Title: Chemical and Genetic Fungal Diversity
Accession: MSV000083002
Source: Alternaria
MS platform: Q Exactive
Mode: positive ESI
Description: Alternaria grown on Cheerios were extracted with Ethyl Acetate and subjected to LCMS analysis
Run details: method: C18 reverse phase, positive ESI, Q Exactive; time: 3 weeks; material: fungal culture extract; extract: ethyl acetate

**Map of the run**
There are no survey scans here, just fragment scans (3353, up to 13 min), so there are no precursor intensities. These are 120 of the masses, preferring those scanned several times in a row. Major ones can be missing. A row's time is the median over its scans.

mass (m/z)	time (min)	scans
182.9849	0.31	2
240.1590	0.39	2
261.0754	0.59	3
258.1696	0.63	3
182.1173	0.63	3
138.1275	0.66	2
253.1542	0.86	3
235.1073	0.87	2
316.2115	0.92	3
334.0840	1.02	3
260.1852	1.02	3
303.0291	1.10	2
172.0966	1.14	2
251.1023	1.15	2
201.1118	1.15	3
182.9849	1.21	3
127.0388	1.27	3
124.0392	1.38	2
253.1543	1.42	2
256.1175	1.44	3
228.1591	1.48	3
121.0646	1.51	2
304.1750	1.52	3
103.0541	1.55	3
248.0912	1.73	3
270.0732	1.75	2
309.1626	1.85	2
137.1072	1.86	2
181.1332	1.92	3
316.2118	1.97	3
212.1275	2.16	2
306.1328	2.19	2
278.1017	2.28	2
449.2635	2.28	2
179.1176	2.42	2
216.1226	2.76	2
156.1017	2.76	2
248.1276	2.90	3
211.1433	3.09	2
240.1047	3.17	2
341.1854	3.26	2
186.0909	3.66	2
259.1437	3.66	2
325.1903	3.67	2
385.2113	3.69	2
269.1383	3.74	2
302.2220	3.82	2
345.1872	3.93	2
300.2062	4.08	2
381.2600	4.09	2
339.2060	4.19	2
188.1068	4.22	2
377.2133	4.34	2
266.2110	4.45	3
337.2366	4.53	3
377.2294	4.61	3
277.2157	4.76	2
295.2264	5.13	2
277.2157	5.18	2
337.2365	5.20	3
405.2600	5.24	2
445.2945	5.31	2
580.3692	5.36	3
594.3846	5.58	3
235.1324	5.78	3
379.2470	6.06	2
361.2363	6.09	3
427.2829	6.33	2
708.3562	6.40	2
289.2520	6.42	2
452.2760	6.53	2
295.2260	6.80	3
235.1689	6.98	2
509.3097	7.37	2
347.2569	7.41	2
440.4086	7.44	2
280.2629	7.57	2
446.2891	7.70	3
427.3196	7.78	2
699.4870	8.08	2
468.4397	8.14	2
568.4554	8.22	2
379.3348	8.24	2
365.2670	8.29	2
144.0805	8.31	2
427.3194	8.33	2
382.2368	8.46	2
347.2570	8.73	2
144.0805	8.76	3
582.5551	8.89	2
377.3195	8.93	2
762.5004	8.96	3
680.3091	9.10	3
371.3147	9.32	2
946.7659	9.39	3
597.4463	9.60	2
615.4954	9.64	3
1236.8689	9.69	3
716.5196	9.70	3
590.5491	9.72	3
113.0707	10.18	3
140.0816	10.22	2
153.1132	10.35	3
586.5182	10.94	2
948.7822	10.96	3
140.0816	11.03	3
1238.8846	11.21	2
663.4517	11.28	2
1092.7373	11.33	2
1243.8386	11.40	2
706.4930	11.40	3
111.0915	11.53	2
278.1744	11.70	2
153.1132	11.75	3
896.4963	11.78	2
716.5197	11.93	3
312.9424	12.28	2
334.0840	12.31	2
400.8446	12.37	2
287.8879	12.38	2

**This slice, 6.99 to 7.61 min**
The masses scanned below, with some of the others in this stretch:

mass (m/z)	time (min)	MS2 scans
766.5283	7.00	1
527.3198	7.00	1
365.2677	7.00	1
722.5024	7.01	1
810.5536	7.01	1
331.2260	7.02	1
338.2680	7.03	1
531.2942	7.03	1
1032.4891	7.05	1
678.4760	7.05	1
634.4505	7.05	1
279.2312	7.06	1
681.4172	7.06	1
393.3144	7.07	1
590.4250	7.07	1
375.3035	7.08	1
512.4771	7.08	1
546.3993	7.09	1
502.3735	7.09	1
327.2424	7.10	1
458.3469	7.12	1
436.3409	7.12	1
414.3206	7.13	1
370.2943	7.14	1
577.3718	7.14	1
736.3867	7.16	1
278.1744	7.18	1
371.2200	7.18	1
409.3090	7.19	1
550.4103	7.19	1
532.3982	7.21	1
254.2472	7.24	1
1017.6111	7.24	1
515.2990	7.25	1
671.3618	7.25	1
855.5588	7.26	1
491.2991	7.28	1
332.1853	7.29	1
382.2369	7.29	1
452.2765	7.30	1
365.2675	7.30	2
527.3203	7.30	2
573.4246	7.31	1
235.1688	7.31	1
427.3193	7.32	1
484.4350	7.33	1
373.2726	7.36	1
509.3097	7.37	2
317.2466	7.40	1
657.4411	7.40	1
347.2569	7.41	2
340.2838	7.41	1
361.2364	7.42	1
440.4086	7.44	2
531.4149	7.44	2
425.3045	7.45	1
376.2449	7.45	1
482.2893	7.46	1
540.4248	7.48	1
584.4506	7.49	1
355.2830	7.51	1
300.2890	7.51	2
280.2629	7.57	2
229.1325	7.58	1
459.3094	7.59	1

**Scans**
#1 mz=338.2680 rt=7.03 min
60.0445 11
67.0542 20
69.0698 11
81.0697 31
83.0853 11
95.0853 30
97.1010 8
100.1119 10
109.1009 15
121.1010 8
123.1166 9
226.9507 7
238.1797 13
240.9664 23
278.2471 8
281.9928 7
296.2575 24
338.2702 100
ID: Ion formula C20H36NO3+; adduct and structure open. (p = 0.93).
Annotated peaks:
- 60.0445 C2H6NO+
- 67.0542 C5H7+
- 69.0698 C5H9+
- 81.0697 C6H9+
- 83.0853 C6H11+
- 95.0853 C7H11+
- 97.1010 C7H13+
- 100.1119 C6H14N+
- 109.1009 C8H13+
- 121.1010 C9H13+
- 123.1166 C9H15+
- 238.1797 C14H24NO2+
- 278.2471 C18H32NO+ (C2H4O2 lost)
- 296.2575 C18H34NO2+ (C2H2O lost)
- 338.2702 precursor

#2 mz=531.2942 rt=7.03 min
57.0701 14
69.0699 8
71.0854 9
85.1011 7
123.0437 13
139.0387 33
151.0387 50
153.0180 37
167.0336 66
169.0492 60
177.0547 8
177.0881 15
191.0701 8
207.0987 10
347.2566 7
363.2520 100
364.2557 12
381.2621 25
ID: Tentative formulas, best first: C30H43O8+, score 0.86. Under C30H43O8+: fragment formulas: 381.2621 C22H37O5+, 363.2520 C22H35O4+, 347.2566 C22H35O3+, 191.0701 C11H11O3+, 177.0547 C10H9O3+, 169.0492 C8H9O4+, 167.0336 C8H7O4+, 153.0180 C7H5O4+, 151.0387 C8H7O3+, 139.0387 C7H7O3+, 123.0437 C7H7O2+, 85.1011 C6H13+, 71.0854 C5H11+, 69.0699 C5H9+, 57.0701 C4H9+. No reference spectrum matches.

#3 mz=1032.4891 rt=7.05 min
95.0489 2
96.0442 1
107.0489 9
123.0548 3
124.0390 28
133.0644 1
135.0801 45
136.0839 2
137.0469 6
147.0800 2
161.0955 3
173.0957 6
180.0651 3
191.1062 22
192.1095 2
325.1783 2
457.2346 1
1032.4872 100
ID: Small ions: 135.0801 C9H11O+, 124.0390 C6H6NO2+, 123.0548 C6H7N2O+, 107.0489 C7H7O+. Formula: undetermined. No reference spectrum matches.

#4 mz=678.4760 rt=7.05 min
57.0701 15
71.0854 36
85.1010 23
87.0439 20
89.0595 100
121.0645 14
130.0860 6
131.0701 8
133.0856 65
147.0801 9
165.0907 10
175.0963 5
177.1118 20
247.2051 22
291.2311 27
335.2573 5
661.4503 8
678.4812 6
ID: Ion formula C35H68NO11+; adduct and structure open. (p = 0.99).
Annotated peaks:
- 57.0701 C4H9+
- 71.0854 C5H11+
- 85.1010 C6H13+
- 87.0439 C4H7O2+
- 89.0595 C4H9O2+
- 121.0645 C8H9O+
- 131.0701 C6H11O3+
- 133.0856 C6H13O3+
- 147.0801 C10H11O+
- 165.0907 C10H13O2+
- 175.0963 C8H15O4+
- 177.1118 C8H17O4+
- 247.2051 C17H27O+
- 291.2311 C19H31O2+
- 335.2573 C21H35O3+
- 661.4503 C35H65O11+ (NH3 lost)
- 678.4812 precursor

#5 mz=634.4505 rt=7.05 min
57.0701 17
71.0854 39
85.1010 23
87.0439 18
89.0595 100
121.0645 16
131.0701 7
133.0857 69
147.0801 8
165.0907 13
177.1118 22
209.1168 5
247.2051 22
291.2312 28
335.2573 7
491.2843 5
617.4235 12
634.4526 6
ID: Putatively Nonoxynol-9 (C33H60O10, [M+NH4]+): CCCCCCCCCc1ccc(OCCOCCOCCOCCOCCOCCOCCOCCOCCO)cc1 No standard was run, so an isomer is possible.
Annotated peaks:
- 57.0701 C4H9+ from *CCCC
- 71.0854 C5H11+ from *CCCCC
- 85.1010 C6H13+ from *CCCCCC
- 87.0439 C4H7O2+
- 89.0595 C4H9O2+ from *CCOCCO
- 121.0645 C8H9O+
- 131.0701 C6H11O3+
- 133.0857 C6H13O3+ from *CCOCCOCCO
- 147.0801 C10H11O+
- 165.0907 C10H13O2+
- 177.1118 C8H17O4+ from *CCOCCOCCOCCO
- 209.1168 C12H17O3+
- 247.2051 C17H27O+ from *CCOc1ccc(CCCCCCCCC)cc1
- 291.2312 C19H31O2+ from *CCOCCOc1ccc(CCCCCCCCC)cc1
- 335.2573 C21H35O3+ from *CCOCCOCCOc1ccc(CCCCCCCCC)cc1
- 491.2843 C24H43O10+ from *c1ccc(OCCOCCOCCOCCOCCOCCOCCOCCOCCO)cc1
- 617.4235 C33H61O10+ (NH3 lost)
- 634.4526 precursor

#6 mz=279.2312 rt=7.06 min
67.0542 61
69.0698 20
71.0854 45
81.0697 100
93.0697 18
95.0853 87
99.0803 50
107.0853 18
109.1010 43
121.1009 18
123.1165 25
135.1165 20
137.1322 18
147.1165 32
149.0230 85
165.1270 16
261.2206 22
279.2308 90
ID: Ion formula C18H31O2+; adduct and structure open. (p = 1.00).
Annotated peaks:
- 67.0542 C5H7+
- 69.0698 C5H9+
- 71.0854 C5H11+
- 81.0697 C6H9+
- 93.0697 C7H9+
- 95.0853 C7H11+
- 99.0803 C6H11O+
- 107.0853 C8H11+
- 109.1010 C8H13+
- 121.1009 C9H13+
- 123.1165 C9H15+
- 135.1165 C10H15+
- 137.1322 C10H17+
- 147.1165 C11H15+
- 165.1270 C11H17O+
- 261.2206 C18H29O+ (H2O lost)
- 279.2308 precursor

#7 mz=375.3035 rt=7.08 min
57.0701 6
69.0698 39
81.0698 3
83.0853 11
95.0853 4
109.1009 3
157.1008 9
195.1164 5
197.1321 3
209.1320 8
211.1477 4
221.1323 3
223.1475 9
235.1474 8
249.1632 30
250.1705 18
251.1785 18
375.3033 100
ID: Ion formula C28H39+; adduct and structure open. (p = 1.00).
Annotated peaks:
- 57.0701 C4H9+
- 69.0698 C5H9+
- 81.0698 C6H9+
- 83.0853 C6H11+
- 95.0853 C7H11+
- 109.1009 C8H13+
- 157.1008 C12H13+
- 195.1164 C15H15+
- 197.1321 C15H17+
- 209.1320 C16H17+
- 211.1477 C16H19+
- 221.1323 C17H17+
- 223.1475 C17H19+
- 235.1474 C18H19+
- 249.1632 C19H21+
- 250.1705 C19H22+•
- 251.1785 C19H23+
- 375.3033 precursor

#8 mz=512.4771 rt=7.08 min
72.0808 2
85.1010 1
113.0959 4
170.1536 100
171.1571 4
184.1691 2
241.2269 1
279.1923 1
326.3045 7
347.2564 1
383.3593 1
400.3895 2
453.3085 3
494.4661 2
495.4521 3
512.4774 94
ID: Best ion formula, uncertain: C30H62N3O3+. (p = 0.67).
Annotated peaks:
- 113.0959 C7H13O+
- 170.1536 C10H20NO+
- 326.3045 C20H40NO2+
- 512.4774 precursor

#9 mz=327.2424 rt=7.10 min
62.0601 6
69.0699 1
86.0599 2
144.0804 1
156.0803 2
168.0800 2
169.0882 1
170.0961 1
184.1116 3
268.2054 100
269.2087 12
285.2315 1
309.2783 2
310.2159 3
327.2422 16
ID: Ion formula C21H31N2O+; adduct and structure open. (p = 0.99).
Annotated peaks:
- 62.0601 C2H8NO+
- 268.2054 C19H26N+ (C2H5NO lost)
- 327.2422 precursor

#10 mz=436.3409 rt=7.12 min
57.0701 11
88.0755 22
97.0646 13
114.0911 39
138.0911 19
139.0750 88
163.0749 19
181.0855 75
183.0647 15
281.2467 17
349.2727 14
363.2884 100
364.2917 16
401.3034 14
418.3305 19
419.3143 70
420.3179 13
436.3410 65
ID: Ion formula C26H46NO4+; adduct and structure open. (p = 0.97).
Annotated peaks:
- 57.0701 C4H9+
- 88.0755 C4H10NO+
- 97.0646 C6H9O+
- 114.0911 C6H12NO+
- 138.0911 C8H12NO+
- 139.0750 C8H11O2+
- 163.0749 C10H11O2+
- 181.0855 C10H13O3+
- 183.0647 C9H11O4+
- 281.2467 C18H33O2+
- 349.2727 C22H37O3+ (C4H9NO lost)
- 363.2884 C23H39O3+ (C3H7NO lost)
- 401.3034 C26H41O3+ (H2O + NH3 lost)
- 418.3305 C26H44NO3+ (H2O lost)
- 419.3143 C26H43O4+ (NH3 lost)
- 436.3410 precursor

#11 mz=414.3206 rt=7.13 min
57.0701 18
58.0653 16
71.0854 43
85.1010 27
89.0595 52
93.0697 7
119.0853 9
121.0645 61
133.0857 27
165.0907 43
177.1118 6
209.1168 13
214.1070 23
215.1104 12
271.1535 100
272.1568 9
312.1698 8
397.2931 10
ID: Ion formula C23H44NO5+; adduct and structure open. (p = 1.00).
Annotated peaks:
- 57.0701 C4H9+
- 71.0854 C5H11+
- 85.1010 C6H13+
- 93.0697 C7H9+
- 119.0853 C9H11+
- 121.0645 C8H9O+
- 165.0907 C10H13O2+
- 209.1168 C12H17O3+
- 214.1070 C10H16NO4+
- 271.1535 C14H23O5+
- 397.2931 C23H41O5+ (NH3 lost)

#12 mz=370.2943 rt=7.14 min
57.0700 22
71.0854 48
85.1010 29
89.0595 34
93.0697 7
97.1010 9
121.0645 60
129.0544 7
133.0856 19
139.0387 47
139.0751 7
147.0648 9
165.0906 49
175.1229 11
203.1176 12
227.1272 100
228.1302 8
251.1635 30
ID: C21H40NO4+; most likely C21H36O4 as [M+NH4]+. No structure assigned. (p = 0.93).
Annotated peaks:
- 57.0700 C4H9+
- 71.0854 C5H11+
- 85.1010 C6H13+
- 93.0697 C7H9+
- 97.1010 C7H13+
- 121.0645 C8H9O+
- 129.0544 C6H9O3+
- 139.0387 C7H7O3+
- 139.0751 C8H11O2+
- 147.0648 C6H11O4+
- 165.0906 C10H13O2+
- 227.1272 C12H19O4+

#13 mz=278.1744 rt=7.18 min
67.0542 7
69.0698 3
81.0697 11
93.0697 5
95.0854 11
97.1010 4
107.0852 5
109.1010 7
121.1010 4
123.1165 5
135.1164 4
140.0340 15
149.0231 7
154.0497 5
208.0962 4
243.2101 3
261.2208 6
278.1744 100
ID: C16H24NO3+; most likely C16H23NO3 as [M+H]+. No structure assigned. (p = 0.99).
Annotated peaks:
- 67.0542 C5H7+
- 69.0698 C5H9+
- 81.0697 C6H9+
- 93.0697 C7H9+
- 95.0854 C7H11+
- 97.1010 C7H13+
- 107.0852 C8H11+
- 109.1010 C8H13+
- 121.1010 C9H13+
- 123.1165 C9H15+
- 135.1164 C10H15+
- 140.0340 C6H6NO3+
- 149.0231 C8H5O3+
- 154.0497 C7H8NO3+
- 208.0962 C11H14NO3+ (C5H10 lost)
- 278.1744 precursor
Chance of each structure for C16H23NO3 [M+H]+:
- Cordypyridone B, C=CC1(C)CC(C)CC(C)C1c1c(O)ccn(O)c1=O (0.18)
- CC1CC(C)C2c3c(ccn(O)c3=O)OC(C)C2(C)C1 (0.08)
- Asperpyridone A, COn1ccc2c(c1=O)C1C(C)CC(C)CC1C(C)O2 (0.04)
- Hypocrellutin A, CC1CC(C)C2c3c(ccn(O)c3=O)OC(C)(C1)C2C (0.04)
- Methyl pyridoxatin, C=CC1CC(C)CC(C)C1c1c(O)ccn(OC)c1=O (0.03)
- none of these (0.63)

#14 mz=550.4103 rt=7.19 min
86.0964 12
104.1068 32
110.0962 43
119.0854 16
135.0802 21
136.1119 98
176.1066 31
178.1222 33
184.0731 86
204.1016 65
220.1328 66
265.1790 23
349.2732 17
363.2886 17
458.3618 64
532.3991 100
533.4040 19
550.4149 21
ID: Neutral losses: H2O to 532.3991. Small ions: 136.1119 C9H14N+, 135.0802 C9H11O+, 119.0854 C9H11+, 110.0962 C7H12N+, 104.1068 C5H14NO+, 86.0964 C5H12N+. Often a marker: 104.1068 (choline); isomers are possible. Formula: undetermined. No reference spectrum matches.

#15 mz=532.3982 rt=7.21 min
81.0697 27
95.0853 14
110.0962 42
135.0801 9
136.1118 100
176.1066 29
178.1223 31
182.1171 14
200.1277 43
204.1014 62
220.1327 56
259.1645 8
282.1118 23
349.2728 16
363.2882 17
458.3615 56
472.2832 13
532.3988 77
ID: Best ion formula, uncertain: C32H54NO5+. (p = 0.82).
Annotated peaks:
- 81.0697 C6H9+
- 95.0853 C7H11+
- 110.0962 C7H12N+
- 135.0801 C9H11O+
- 136.1118 C9H14N+
- 176.1066 C11H14NO+
- 178.1223 C11H16NO+
- 182.1171 C10H16NO2+
- 200.1277 C10H18NO3+
- 204.1014 C12H14NO2+
- 220.1327 C13H18NO2+
- 349.2728 C22H37O3+
- 363.2882 C23H39O3+
- 458.3615 C29H48NO3+ (C3H6O2 lost)
- 532.3988 precursor

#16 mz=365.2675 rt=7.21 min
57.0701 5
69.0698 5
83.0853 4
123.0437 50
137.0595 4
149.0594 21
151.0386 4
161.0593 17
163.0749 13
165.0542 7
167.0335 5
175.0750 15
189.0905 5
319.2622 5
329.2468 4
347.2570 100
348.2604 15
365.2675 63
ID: Ion formula C22H37O4+; adduct and structure open. (p = 1.00).
Annotated peaks:
- 57.0701 C4H9+
- 69.0698 C5H9+
- 83.0853 C6H11+
- 123.0437 C7H7O2+
- 149.0594 C9H9O2+
- 151.0386 C8H7O3+
- 161.0593 C10H9O2+
- 163.0749 C10H11O2+
- 165.0542 C9H9O3+
- 167.0335 C8H7O4+
- 175.0750 C11H11O2+
- 189.0905 C12H13O2+
- 319.2622 C21H35O2+ (CH2O2 lost)
- 329.2468 C22H33O2+ (2 H2O lost)
- 347.2570 C22H35O3+ (H2O lost)
- 365.2675 precursor

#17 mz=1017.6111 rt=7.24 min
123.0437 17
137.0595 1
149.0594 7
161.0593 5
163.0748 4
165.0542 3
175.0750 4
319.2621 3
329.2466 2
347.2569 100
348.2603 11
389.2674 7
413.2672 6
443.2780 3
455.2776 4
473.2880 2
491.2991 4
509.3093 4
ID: Best ion formula, uncertain: C56H89O16+. (p = 0.51).
Annotated peaks:
- 123.0437 C7H7O2+
- 149.0594 C9H9O2+
- 161.0593 C10H9O2+
- 163.0748 C10H11O2+
- 175.0750 C11H11O2+
- 347.2569 C22H35O3+
- 389.2674 C24H37O4+
- 413.2672 C26H37O4+
- 455.2776 C28H39O5+
- 509.3093 C28H45O8+

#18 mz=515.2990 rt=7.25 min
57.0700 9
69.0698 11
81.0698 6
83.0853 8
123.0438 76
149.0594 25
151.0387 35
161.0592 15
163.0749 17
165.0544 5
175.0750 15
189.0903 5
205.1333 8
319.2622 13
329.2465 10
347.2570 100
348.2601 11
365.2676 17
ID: Ion formula C30H43O7+; adduct and structure open. (p = 0.99).
Annotated peaks:
- 57.0700 C4H9+
- 69.0698 C5H9+
- 81.0698 C6H9+
- 83.0853 C6H11+
- 123.0438 C7H7O2+
- 149.0594 C9H9O2+
- 151.0387 C8H7O3+
- 161.0592 C10H9O2+
- 163.0749 C10H11O2+
- 165.0544 C9H9O3+
- 175.0750 C11H11O2+
- 189.0903 C12H13O2+
- 319.2622 C21H35O2+
- 329.2465 C22H33O2+
- 347.2570 C22H35O3+
- 365.2676 C22H37O4+

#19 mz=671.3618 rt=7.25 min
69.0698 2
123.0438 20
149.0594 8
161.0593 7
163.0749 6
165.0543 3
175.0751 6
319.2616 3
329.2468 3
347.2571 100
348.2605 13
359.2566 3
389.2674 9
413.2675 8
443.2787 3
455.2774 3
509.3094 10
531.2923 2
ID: C34H55O13+; most likely C34H54O13 as [M+H]+. No structure assigned. (p = 0.71).
Annotated peaks:
- 123.0438 C7H7O2+
- 149.0594 C9H9O2+
- 161.0593 C10H9O2+
- 163.0749 C10H11O2+
- 175.0751 C11H11O2+
- 347.2571 C22H35O3+
- 389.2674 C24H37O4+
- 413.2675 C26H37O4+
- 509.3094 C28H45O8+

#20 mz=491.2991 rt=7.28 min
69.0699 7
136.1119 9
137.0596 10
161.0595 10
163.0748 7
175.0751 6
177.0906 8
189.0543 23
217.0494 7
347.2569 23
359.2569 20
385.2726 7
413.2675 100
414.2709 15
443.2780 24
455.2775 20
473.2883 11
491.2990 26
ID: Ion formula C28H43O7+; adduct and structure open. (p = 0.98).
Annotated peaks:
- 69.0699 C5H9+
- 137.0596 C8H9O2+
- 161.0595 C10H9O2+
- 163.0748 C10H11O2+
- 175.0751 C11H11O2+
- 177.0906 C11H13O2+
- 189.0543 C11H9O3+
- 217.0494 C12H9O4+
- 347.2569 C22H35O3+
- 359.2569 C23H35O3+
- 385.2726 C25H37O3+
- 413.2675 C26H37O4+ (C2H6O3 lost)
- 443.2780 C27H39O5+ (CH4O2 lost)
- 455.2775 C28H39O5+ (2 H2O lost)
- 473.2883 C28H41O6+ (H2O lost)
- 491.2990 precursor

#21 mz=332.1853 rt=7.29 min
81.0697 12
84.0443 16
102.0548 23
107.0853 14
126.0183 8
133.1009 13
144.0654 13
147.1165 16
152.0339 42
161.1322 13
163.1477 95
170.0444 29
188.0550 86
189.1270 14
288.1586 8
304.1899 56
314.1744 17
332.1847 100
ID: Ion formula C19H26NO4+; adduct and structure open. (p = 1.00).
Annotated peaks:
- 81.0697 C6H9+
- 84.0443 C4H6NO+
- 102.0548 C4H8NO2+
- 107.0853 C8H11+
- 126.0183 C5H4NO3+
- 133.1009 C10H13+
- 144.0654 C6H10NO3+
- 147.1165 C11H15+
- 152.0339 C7H6NO3+
- 161.1322 C12H17+
- 163.1477 C12H19+
- 170.0444 C7H8NO4+
- 189.1270 C13H17O+
- 288.1586 C17H22NO3+ (C2H4O lost)
- 304.1899 C18H26NO3+ (CO lost)
- 314.1744 C19H24NO3+ (H2O lost)
- 332.1847 precursor

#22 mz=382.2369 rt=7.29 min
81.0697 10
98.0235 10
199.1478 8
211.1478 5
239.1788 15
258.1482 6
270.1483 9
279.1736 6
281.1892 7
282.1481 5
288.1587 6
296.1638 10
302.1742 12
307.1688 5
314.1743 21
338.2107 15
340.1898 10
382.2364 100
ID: Ion formula C24H32NO3+; adduct and structure open. (p = 1.00).
Annotated peaks:
- 81.0697 C6H9+
- 98.0235 C4H4NO2+
- 199.1478 C15H19+
- 211.1478 C16H19+
- 239.1788 C18H23+
- 258.1482 C16H20NO2+
- 270.1483 C17H20NO2+
- 279.1736 C20H23O+
- 281.1892 C20H25O+
- 282.1481 C18H20NO2+
- 288.1587 C17H22NO3+ (C7H10 lost)
- 296.1638 C19H22NO2+ (C5H10O lost)
- 302.1742 C18H24NO3+ (C6H8 lost)
- 307.1688 C21H23O2+ (C3H9NO lost)
- 314.1743 C19H24NO3+ (C5H8 lost)
- 338.2107 C22H28NO2+ (C2H4O lost)
- 340.1898 C21H26NO3+ (C3H6 lost)
- 382.2364 precursor

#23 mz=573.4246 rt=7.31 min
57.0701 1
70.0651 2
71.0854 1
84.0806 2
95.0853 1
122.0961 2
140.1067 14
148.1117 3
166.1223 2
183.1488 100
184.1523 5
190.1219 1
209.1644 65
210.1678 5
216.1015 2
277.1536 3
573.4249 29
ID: Tentative formulas, best first: C34H57N2O5+, score 0.83. Under C34H57N2O5+: fragments: 209.1644 C12H21N2O+, 183.1488 C10H19N2O+, 140.1067 C8H14NO+. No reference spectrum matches.

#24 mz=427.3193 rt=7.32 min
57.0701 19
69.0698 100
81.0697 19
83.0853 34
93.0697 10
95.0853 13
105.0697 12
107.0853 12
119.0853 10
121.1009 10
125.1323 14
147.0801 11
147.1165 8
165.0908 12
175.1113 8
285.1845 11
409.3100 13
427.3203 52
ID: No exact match. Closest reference: Ergosterol peroxide, CC(C)C(C)C=CC(C)C1CCC2C1(C)CCC1C23C=CC2(CC(O)CCC12C)OO3 ([M+H]+ 429.3363), shifted by -2.0157 (-H2). Ion C28H43O3+, neutral C28H42O3. The scaffold is a hypothesis.
Annotated peaks:
- 57.0701 C4H9+
- 69.0698 C5H9+
- 81.0697 C6H9+
- 83.0853 C6H11+
- 93.0697 C7H9+
- 95.0853 C7H11+
- 105.0697 C8H9+
- 107.0853 C8H11+
- 119.0853 C9H11+
- 121.1009 C9H13+
- 147.0801 C10H11O+
- 147.1165 C11H15+
- 175.1113 C12H15O+
- 409.3100 C28H41O2+ (H2O lost)
- 427.3203 precursor

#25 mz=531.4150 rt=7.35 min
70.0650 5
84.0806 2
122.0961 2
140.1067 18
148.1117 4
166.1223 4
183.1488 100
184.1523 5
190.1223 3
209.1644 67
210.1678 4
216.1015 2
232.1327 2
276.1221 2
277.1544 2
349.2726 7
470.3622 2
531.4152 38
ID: Best ion formula, uncertain: C32H55N2O4+. (p = 0.51).
Annotated peaks:
- 70.0650 C4H8N+
- 140.1067 C8H14NO+
- 148.1117 C10H14N+
- 166.1223 C10H16NO+
- 183.1488 C10H19N2O+
- 209.1644 C12H21N2O+
- 349.2726 C22H37O3+
- 531.4152 precursor

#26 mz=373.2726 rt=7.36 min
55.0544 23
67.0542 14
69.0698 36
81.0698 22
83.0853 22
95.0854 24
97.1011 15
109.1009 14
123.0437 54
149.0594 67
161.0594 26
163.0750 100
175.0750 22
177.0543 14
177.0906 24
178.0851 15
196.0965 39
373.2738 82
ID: Ion formula C24H37O3+; adduct and structure open. (p = 1.00).
Annotated peaks:
- 55.0544 C4H7+
- 67.0542 C5H7+
- 69.0698 C5H9+
- 81.0698 C6H9+
- 83.0853 C6H11+
- 95.0854 C7H11+
- 97.1011 C7H13+
- 109.1009 C8H13+
- 123.0437 C7H7O2+
- 149.0594 C9H9O2+
- 161.0594 C10H9O2+
- 163.0750 C10H11O2+
- 175.0750 C11H11O2+
- 177.0543 C10H9O3+
- 177.0906 C11H13O2+
- 373.2738 precursor

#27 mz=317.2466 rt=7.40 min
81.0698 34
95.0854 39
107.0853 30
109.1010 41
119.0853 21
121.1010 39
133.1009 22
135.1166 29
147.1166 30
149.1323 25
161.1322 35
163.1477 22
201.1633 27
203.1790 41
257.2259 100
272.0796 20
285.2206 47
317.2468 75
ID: Ion formula C21H33O2+; adduct and structure open. (p = 1.00).
Annotated peaks:
- 81.0698 C6H9+
- 95.0854 C7H11+
- 107.0853 C8H11+
- 109.1010 C8H13+
- 119.0853 C9H11+
- 121.1010 C9H13+
- 133.1009 C10H13+
- 135.1166 C10H15+
- 147.1166 C11H15+
- 149.1323 C11H17+
- 161.1322 C12H17+
- 163.1477 C12H19+
- 201.1633 C15H21+
- 203.1790 C15H23+
- 257.2259 C19H29+ (C2H4O2 lost)
- 285.2206 C20H29O+ (CH4O lost)
- 317.2468 precursor

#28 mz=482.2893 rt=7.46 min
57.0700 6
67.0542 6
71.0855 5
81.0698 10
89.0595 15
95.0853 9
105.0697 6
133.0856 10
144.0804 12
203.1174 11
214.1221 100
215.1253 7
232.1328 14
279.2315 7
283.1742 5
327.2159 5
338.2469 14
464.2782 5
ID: Precursor ion composition C29H40NO5+; no structure assigned.
Annotated peaks:
- 57.0700 C4H9+
- 67.0542 C5H7+
- 71.0855 C5H11+
- 81.0698 C6H9+
- 95.0853 C7H11+
- 105.0697 C8H9+
- 144.0804 C10H10N+
- 214.1221 C14H16NO+
- 232.1328 C14H18NO2+
- 279.2315 C18H31O2+
- 327.2159 C18H31O5+
- 338.2469 C23H32NO+
- 464.2782 C29H38NO4+ (H2O lost)

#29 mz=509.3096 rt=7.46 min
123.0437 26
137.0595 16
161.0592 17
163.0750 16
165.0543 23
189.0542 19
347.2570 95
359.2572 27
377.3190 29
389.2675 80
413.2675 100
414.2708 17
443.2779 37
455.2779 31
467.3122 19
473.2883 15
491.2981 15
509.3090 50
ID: Ion formula C28H45O8+; adduct and structure open. (p = 0.98).
Annotated peaks:
- 123.0437 C7H7O2+
- 137.0595 C8H9O2+
- 161.0592 C10H9O2+
- 163.0750 C10H11O2+
- 165.0543 C9H9O3+
- 189.0542 C11H9O3+
- 347.2570 C22H35O3+
- 359.2572 C23H35O3+
- 389.2675 C24H37O4+
- 413.2675 C26H37O4+
- 443.2779 C27H39O5+
- 455.2779 C28H39O5+ (3 H2O lost)
- 473.2883 C28H41O6+ (2 H2O lost)
- 491.2981 C28H43O7+ (H2O lost)
- 509.3090 precursor

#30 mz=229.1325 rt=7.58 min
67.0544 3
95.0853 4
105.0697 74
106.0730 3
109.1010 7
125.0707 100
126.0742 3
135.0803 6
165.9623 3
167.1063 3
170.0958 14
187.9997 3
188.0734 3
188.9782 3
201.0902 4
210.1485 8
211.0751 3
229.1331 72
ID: C14H17N2O+; most likely C14H16N2O as [M+H]+. No structure assigned. (p = 0.84).
Annotated peaks:
- 95.0853 C7H11+
- 105.0697 C8H9+
- 109.1010 C8H13+
- 125.0707 C6H9N2O+
- 135.0803 C9H11O+ (C5H6N2 lost)
- 170.0958 C12H12N+ (C2H5NO lost)
- 229.1331 precursor

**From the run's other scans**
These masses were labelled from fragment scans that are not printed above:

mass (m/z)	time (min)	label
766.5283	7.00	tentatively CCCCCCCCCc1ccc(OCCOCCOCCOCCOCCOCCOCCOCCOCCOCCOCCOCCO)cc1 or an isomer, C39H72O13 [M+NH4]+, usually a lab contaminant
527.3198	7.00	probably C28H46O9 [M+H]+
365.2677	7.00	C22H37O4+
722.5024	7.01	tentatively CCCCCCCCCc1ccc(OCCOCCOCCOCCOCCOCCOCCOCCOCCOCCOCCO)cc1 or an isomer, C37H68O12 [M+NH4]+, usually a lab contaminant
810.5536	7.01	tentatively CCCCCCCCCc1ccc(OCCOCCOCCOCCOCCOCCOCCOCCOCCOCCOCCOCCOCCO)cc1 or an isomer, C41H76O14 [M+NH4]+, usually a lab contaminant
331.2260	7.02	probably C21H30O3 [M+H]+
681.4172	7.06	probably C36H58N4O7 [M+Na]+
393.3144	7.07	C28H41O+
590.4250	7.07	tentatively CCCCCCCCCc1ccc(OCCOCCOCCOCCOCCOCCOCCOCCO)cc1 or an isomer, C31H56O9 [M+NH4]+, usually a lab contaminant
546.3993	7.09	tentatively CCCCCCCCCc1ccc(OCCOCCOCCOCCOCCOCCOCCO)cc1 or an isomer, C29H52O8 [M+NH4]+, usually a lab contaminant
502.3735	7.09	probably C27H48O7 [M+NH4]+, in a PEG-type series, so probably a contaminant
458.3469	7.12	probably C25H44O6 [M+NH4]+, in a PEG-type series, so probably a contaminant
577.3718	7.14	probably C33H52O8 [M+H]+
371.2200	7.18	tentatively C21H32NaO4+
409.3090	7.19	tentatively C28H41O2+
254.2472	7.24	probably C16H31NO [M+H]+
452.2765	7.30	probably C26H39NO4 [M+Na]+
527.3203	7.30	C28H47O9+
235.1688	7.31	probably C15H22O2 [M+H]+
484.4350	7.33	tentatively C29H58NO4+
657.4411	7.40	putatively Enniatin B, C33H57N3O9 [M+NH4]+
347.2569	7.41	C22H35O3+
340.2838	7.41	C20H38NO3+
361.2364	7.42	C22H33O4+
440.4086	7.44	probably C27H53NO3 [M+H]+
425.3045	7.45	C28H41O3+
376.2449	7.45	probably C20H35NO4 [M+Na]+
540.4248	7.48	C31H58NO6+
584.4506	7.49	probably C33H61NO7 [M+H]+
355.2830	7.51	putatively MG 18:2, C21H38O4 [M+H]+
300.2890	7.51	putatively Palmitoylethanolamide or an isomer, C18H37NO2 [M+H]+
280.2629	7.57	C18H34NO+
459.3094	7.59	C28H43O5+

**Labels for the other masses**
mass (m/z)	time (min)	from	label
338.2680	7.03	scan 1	C20H36NO3+
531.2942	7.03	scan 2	unassigned
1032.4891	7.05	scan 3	unassigned
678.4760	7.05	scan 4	C35H68NO11+, in a PEG-type series, so probably a contaminant
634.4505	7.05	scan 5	putatively Nonoxynol-9, C33H60O10 [M+NH4]+, usually a lab contaminant
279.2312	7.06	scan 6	C18H31O2+
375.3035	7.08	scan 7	C28H39+
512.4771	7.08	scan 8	tentatively C30H62N3O3+
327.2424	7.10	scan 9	C21H31N2O+
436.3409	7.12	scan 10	C26H46NO4+
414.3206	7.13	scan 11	C23H44NO5+
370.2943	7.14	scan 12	probably C21H36O4 [M+NH4]+
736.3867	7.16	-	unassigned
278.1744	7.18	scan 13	probably C16H23NO3 [M+H]+
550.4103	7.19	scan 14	unassigned
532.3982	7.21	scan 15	tentatively C32H54NO5+
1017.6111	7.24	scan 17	tentatively C56H89O16+
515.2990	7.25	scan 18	C30H43O7+
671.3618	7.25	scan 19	probably C34H54O13 [M+H]+
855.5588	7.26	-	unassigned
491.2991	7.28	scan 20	C28H43O7+
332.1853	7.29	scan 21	C19H26NO4+
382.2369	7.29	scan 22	C24H32NO3+
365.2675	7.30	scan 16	C22H37O4+
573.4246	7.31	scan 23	unassigned
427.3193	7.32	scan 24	probably C28H42O3 [M+H]+
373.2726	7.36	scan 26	C24H37O3+
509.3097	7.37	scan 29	C28H45O8+
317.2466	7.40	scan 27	C21H33O2+
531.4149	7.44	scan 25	tentatively C32H55N2O4+
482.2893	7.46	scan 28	C29H40NO5+
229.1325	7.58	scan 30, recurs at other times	probably C14H16N2O [M+H]+ (perhaps background, or a peak's tail)